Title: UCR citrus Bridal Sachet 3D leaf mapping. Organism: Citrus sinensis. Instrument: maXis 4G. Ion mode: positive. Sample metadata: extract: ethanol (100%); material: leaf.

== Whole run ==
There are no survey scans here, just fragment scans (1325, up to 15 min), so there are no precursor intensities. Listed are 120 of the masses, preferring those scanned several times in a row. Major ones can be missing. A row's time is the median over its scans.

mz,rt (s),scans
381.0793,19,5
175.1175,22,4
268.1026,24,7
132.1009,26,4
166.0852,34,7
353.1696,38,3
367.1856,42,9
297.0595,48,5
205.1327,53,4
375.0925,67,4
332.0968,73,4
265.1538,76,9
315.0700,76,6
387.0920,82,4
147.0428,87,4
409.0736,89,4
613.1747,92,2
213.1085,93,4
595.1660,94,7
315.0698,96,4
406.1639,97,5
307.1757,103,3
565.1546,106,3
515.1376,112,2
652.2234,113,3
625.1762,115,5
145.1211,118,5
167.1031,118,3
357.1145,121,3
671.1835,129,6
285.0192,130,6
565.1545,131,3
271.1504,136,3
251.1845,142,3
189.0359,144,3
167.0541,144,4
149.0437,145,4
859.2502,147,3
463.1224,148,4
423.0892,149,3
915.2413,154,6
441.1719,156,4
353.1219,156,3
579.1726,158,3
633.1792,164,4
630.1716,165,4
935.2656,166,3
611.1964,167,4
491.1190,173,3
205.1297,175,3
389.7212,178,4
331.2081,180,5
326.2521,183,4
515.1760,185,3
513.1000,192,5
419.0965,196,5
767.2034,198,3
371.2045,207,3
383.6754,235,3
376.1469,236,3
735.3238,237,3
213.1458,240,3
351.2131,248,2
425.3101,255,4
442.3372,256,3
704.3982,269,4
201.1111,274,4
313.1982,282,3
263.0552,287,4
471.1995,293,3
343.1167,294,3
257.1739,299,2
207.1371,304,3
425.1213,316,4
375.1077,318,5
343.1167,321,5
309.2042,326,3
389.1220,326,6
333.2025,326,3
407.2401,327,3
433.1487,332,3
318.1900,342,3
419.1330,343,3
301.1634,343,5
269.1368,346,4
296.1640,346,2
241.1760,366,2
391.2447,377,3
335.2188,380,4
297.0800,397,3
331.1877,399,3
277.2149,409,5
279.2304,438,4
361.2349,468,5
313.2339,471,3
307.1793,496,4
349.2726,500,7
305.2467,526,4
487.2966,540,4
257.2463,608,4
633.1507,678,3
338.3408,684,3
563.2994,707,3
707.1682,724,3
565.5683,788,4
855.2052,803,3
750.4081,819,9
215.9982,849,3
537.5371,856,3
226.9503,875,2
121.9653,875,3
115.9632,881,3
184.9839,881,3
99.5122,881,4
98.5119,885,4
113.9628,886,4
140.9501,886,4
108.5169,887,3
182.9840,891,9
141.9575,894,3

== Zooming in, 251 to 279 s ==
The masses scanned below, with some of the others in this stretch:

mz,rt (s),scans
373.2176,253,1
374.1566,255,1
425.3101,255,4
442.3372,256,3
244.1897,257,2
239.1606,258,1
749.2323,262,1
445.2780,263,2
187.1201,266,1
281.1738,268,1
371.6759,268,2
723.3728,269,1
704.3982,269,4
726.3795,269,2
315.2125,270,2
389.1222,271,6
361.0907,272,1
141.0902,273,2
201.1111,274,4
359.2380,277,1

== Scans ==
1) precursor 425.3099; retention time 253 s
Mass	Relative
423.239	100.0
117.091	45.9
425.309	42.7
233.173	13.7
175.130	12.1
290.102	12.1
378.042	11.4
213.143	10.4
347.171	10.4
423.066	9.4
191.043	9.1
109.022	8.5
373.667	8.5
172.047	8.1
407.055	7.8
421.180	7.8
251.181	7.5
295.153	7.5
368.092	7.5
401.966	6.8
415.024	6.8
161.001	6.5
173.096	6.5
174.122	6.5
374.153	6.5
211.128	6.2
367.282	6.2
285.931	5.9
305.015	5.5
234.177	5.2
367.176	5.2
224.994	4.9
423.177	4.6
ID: Best ion formula, uncertain: C21H45O8+. Some main peaks are unassigned, so the spectrum may be mixed.

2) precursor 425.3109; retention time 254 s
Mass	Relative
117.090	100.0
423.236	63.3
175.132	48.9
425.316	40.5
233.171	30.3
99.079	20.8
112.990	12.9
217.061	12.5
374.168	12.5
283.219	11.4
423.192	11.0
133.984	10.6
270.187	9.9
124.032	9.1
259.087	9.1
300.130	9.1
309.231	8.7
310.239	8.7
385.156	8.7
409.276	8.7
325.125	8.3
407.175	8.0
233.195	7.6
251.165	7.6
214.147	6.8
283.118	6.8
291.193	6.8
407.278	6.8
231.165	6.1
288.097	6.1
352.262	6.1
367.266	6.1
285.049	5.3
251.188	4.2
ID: Likely PPG (7), CC(O)COC(C)COC(C)COC(C)COC(C)COC(C)COC(C)CO (C21H44O8, [M+H]+).

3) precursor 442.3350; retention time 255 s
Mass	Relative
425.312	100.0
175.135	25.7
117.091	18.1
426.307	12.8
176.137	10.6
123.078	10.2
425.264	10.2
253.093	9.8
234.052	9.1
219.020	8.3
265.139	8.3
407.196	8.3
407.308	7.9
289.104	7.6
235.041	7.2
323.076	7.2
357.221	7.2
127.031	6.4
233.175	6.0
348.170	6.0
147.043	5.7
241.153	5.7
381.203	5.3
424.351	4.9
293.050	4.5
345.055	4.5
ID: Comes out with scan 2, and the two masses fit one molecule, C21H44O8, as [M+H]+ there and [M+NH4]+ here. The ion is then C21H48NO8+.

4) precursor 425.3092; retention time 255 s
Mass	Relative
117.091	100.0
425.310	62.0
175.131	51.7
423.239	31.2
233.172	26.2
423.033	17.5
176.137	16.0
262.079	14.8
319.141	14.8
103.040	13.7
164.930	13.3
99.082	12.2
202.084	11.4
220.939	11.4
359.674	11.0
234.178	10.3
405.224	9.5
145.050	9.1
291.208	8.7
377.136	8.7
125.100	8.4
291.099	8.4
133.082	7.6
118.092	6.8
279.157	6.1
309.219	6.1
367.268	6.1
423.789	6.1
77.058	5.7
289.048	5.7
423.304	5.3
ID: Likely PPG (7), CC(O)COC(C)COC(C)COC(C)COC(C)COC(C)COC(C)CO (C21H44O8, [M+H]+).

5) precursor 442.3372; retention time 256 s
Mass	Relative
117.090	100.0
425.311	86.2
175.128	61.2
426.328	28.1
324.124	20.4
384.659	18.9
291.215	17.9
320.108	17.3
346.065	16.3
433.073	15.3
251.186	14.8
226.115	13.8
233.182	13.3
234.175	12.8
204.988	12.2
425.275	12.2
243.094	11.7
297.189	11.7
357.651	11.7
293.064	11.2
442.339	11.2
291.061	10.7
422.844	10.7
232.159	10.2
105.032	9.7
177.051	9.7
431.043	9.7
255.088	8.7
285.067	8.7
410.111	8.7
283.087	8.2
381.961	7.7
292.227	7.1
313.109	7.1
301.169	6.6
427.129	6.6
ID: Elutes with scan 2, and together they fit one molecule, C21H44O8, as [M+H]+ there and [M+NH4]+ here. [M+NH4]+ of C21H44O8; probably PPG (7), CC(O)COC(C)COC(C)COC(C)COC(C)COC(C)COC(C)CO or a near isomer. Some main peaks are unassigned, so the spectrum may be mixed.

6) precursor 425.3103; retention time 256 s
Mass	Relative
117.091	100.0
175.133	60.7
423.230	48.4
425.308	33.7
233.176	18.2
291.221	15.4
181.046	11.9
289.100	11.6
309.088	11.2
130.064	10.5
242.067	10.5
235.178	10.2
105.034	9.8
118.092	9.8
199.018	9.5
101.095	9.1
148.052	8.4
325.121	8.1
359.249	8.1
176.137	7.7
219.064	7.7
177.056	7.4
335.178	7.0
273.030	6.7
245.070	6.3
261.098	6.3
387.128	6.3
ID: Likely PPG (7), CC(O)COC(C)COC(C)COC(C)COC(C)COC(C)COC(C)CO (C21H44O8, [M+H]+).
Candidates for C21H44O8 [M+H]+, with the chance of each: PPG (7), CC(O)COC(C)COC(C)COC(C)COC(C)COC(C)COC(C)CO: 83%; other: 17%
Peaks: 101.095 = C6H13O+; 105.034 = C7H5O+; 117.091 = C6H13O2+; 175.133 = C9H19O3+; 425.308 = precursor

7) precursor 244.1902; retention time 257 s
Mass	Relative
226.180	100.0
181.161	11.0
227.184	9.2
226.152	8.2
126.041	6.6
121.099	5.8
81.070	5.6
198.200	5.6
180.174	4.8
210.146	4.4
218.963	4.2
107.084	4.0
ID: [M+H]+ of C13H25NO3; probably N-Undecanoylglycine, CCCCCCCCCCC(=O)NCC(=O)O or a near isomer. This scan alone may not settle the call.
Peaks: 81.070 = C6H9+; 180.174 = C12H22N+ (CH2O2 + H2O lost); 226.180 = C13H24NO2+ (H2O lost)

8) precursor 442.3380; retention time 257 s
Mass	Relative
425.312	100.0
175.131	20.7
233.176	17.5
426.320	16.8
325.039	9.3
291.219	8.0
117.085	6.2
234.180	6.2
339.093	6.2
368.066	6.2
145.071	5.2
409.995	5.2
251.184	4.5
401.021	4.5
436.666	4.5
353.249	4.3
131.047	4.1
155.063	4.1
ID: Comes out with scan 2, and the two masses fit one molecule, C21H44O8, as [M+H]+ there and [M+NH4]+ here. So this ion is probably C21H48NO8+.

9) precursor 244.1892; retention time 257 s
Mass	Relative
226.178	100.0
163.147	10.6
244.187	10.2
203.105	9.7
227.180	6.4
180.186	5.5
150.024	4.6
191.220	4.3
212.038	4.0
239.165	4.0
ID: [M+H]+ of C13H25NO3; a weak lead is N-Undecanoylglycine, CCCCCCCCCCC(=O)NCC(=O)O or something close to it.
Candidates for C13H25NO3 [M+H]+, with the chance of each: N-Undecanoylglycine, CCCCCCCCCCC(=O)NCC(=O)O: 43%; other: 57%
Peaks: 163.147 = C12H19+; 226.178 = C13H24NO2+ (H2O lost)

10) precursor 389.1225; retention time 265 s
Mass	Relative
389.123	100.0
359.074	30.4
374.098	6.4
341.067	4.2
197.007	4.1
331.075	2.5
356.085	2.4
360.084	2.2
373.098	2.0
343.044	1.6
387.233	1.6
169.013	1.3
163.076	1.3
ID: Likely formula C20H20O8 ([M+H]+, ion C20H21O8+). This scan alone may not settle the call.
Peaks: 169.013 = C7H5O5+; 197.007 = C8H5O6+; 359.074 = C18H15O8+ (C2H6 lost); 374.098 = C19H18O8+•; 389.123 = precursor

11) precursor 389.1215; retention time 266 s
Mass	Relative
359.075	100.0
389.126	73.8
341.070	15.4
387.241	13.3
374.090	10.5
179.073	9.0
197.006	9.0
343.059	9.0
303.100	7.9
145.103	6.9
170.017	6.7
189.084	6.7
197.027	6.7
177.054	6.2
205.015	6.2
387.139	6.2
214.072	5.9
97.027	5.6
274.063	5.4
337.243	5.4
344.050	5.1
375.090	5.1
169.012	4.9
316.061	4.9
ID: Formula: undetermined. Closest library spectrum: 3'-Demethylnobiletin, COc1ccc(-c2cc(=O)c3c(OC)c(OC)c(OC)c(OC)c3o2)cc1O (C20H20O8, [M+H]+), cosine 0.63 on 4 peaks; too weak to name it.

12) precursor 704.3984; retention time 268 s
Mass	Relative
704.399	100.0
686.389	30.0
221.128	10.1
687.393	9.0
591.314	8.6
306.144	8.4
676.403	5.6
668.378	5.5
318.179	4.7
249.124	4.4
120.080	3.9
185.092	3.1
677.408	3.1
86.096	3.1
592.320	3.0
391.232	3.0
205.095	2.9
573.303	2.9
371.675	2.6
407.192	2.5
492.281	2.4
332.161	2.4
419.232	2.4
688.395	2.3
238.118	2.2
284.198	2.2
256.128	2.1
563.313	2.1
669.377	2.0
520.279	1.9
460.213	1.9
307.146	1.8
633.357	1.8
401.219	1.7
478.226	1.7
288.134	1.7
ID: Likely formula C34H53N7O9 ([M+H]+, ion C34H54N7O9+).
Peaks: 86.096 = C5H12N+; 120.080 = C8H10N+; 185.092 = C8H13N2O3+; 221.128 = C12H17N2O2+; 238.118 = C11H16N3O3+; 249.124 = C16H15N3+•; 256.128 = C11H18N3O4+; 288.134 = C15H18N3O3+; 318.179 = C17H24N3O3+; 407.192 = C19H27N4O6+; 419.232 = C26H31N2O3+; 460.213 = C17H30N7O8+; 492.281 = C24H38N5O6+; 563.313 = C27H43N6O7+; 633.357 = C31H49N6O8+ (C3H5NO lost); 676.403 = C33H54N7O8+ (CO lost); 704.399 = precursor

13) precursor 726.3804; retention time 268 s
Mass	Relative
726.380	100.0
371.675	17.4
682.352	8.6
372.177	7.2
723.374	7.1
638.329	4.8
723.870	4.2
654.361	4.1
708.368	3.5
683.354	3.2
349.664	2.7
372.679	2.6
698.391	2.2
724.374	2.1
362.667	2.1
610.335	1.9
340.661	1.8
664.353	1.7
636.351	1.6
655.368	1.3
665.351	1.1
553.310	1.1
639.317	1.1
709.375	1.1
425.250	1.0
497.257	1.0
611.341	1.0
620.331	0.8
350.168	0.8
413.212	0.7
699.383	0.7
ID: Appears at about the same time as scan 12, and the two masses fit one molecule, C34H53N7O9, as [M+H]+ there and [M+Na]+ here. That would make the ion C34H53N7NaO9+.

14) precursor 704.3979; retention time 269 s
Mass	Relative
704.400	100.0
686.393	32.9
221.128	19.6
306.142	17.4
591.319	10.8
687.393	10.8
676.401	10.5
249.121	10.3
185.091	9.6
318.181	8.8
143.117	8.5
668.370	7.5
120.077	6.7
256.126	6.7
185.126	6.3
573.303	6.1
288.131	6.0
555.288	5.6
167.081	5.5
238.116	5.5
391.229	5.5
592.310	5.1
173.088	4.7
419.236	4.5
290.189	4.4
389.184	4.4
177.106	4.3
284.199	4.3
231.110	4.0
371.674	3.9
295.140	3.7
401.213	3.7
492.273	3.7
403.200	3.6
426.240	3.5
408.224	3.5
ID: Likely formula C34H53N7O9 ([M+H]+, ion C34H54N7O9+).
Peaks: 120.077 = C3H10N3O2+; 143.117 = C7H15N2O+; 167.081 = C8H11N2O2+; 185.091 = C8H13N2O3+; 221.128 = C12H17N2O2+; 284.199 = C19H26NO+; 290.189 = C21H24N+; 295.140 = C13H19N4O4+; 391.229 = C15H31N6O6+; 401.213 = C16H29N6O6+; 492.273 = C30H38NO5+; 591.319 = C33H43N4O6+; 676.401 = C33H54N7O8+ (CO lost); 687.393 = C34H53N7O8+•; 704.400 = precursor

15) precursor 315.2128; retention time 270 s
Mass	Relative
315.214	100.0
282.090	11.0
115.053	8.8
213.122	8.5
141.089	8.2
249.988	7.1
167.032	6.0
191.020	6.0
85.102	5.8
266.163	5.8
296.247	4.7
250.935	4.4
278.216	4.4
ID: Best ion formula, uncertain: C15H32NaO5+. This ion alone may not settle the call.

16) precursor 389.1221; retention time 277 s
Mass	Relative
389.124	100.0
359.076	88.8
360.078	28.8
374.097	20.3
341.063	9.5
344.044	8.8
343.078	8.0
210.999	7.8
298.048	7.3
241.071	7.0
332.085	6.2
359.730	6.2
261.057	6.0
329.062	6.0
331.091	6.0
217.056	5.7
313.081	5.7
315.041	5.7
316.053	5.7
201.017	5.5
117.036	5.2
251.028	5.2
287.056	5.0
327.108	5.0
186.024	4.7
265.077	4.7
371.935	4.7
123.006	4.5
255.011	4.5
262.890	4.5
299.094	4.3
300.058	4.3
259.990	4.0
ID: Likely formula C20H20O8 ([M+H]+, ion C20H21O8+).
Candidates for C20H20O8 [M+H]+, with the chance of each: Myricetin 3,7,3',4',5'-O-Methylether, COc1cc(O)c2c(=O)c(OC)c(-c3cc(OC)c(OC)c(OC)c3)oc2c1: 6%; 4'-hydroxy-3',5,6,7,8-pentamethoxyflavone, COc1cc(-c2cc(=O)c3c(OC)c(OC)c(OC)c(OC)c3o2)ccc1O: 4%; 5-Demethylnobiletin, COc1ccc(-c2cc(=O)c3c(O)c(OC)c(OC)c(OC)c3o2)cc1OC: 3%; other: 87%
Peaks: 241.071 = C11H13O6+; 287.056 = C15H11O6+; 341.063 = C18H13O7+; 343.078 = C18H15O7+ (C2H6O lost); 359.076 = C18H15O8+ (C2H6 lost); 374.097 = C19H18O8+•; 389.124 = precursor

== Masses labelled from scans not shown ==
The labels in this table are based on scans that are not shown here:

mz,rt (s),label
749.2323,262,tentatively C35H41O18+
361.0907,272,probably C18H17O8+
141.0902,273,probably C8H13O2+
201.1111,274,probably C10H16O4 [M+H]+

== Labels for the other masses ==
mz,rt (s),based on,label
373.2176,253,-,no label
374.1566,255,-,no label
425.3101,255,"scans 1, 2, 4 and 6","likely PPG (7), C21H44O8 [M+H]+, usually a lab contaminant"
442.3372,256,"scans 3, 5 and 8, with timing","probably [M+NH4]+ of the molecule that gives 425.3101 (likely PPG (7)), usually a lab contaminant"
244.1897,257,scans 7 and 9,"likely N-Undecanoylglycine or an isomer, C13H25NO3 [M+H]+"
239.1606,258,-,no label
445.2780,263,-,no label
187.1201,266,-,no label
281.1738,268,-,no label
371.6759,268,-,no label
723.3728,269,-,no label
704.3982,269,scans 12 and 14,probably C34H53N7O9 [M+H]+
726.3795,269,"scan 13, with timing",probably [M+Na]+ of the molecule that gives 704.3982 (C34H53N7O9)
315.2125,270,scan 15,tentatively C15H32NaO5+
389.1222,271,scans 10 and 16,probably C20H20O8 [M+H]+
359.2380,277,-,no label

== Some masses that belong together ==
- At 255 s, 2 masses probably come from one molecule, likely PPG (7) (C21H44O8), usually a lab contaminant: 425.3101 [M+H]+ and 442.3372 [M+NH4]+.
- At 269 s, 2 masses probably come from one molecule, C34H53N7O9: 704.3982 [M+H]+ and 726.3795 [M+Na]+.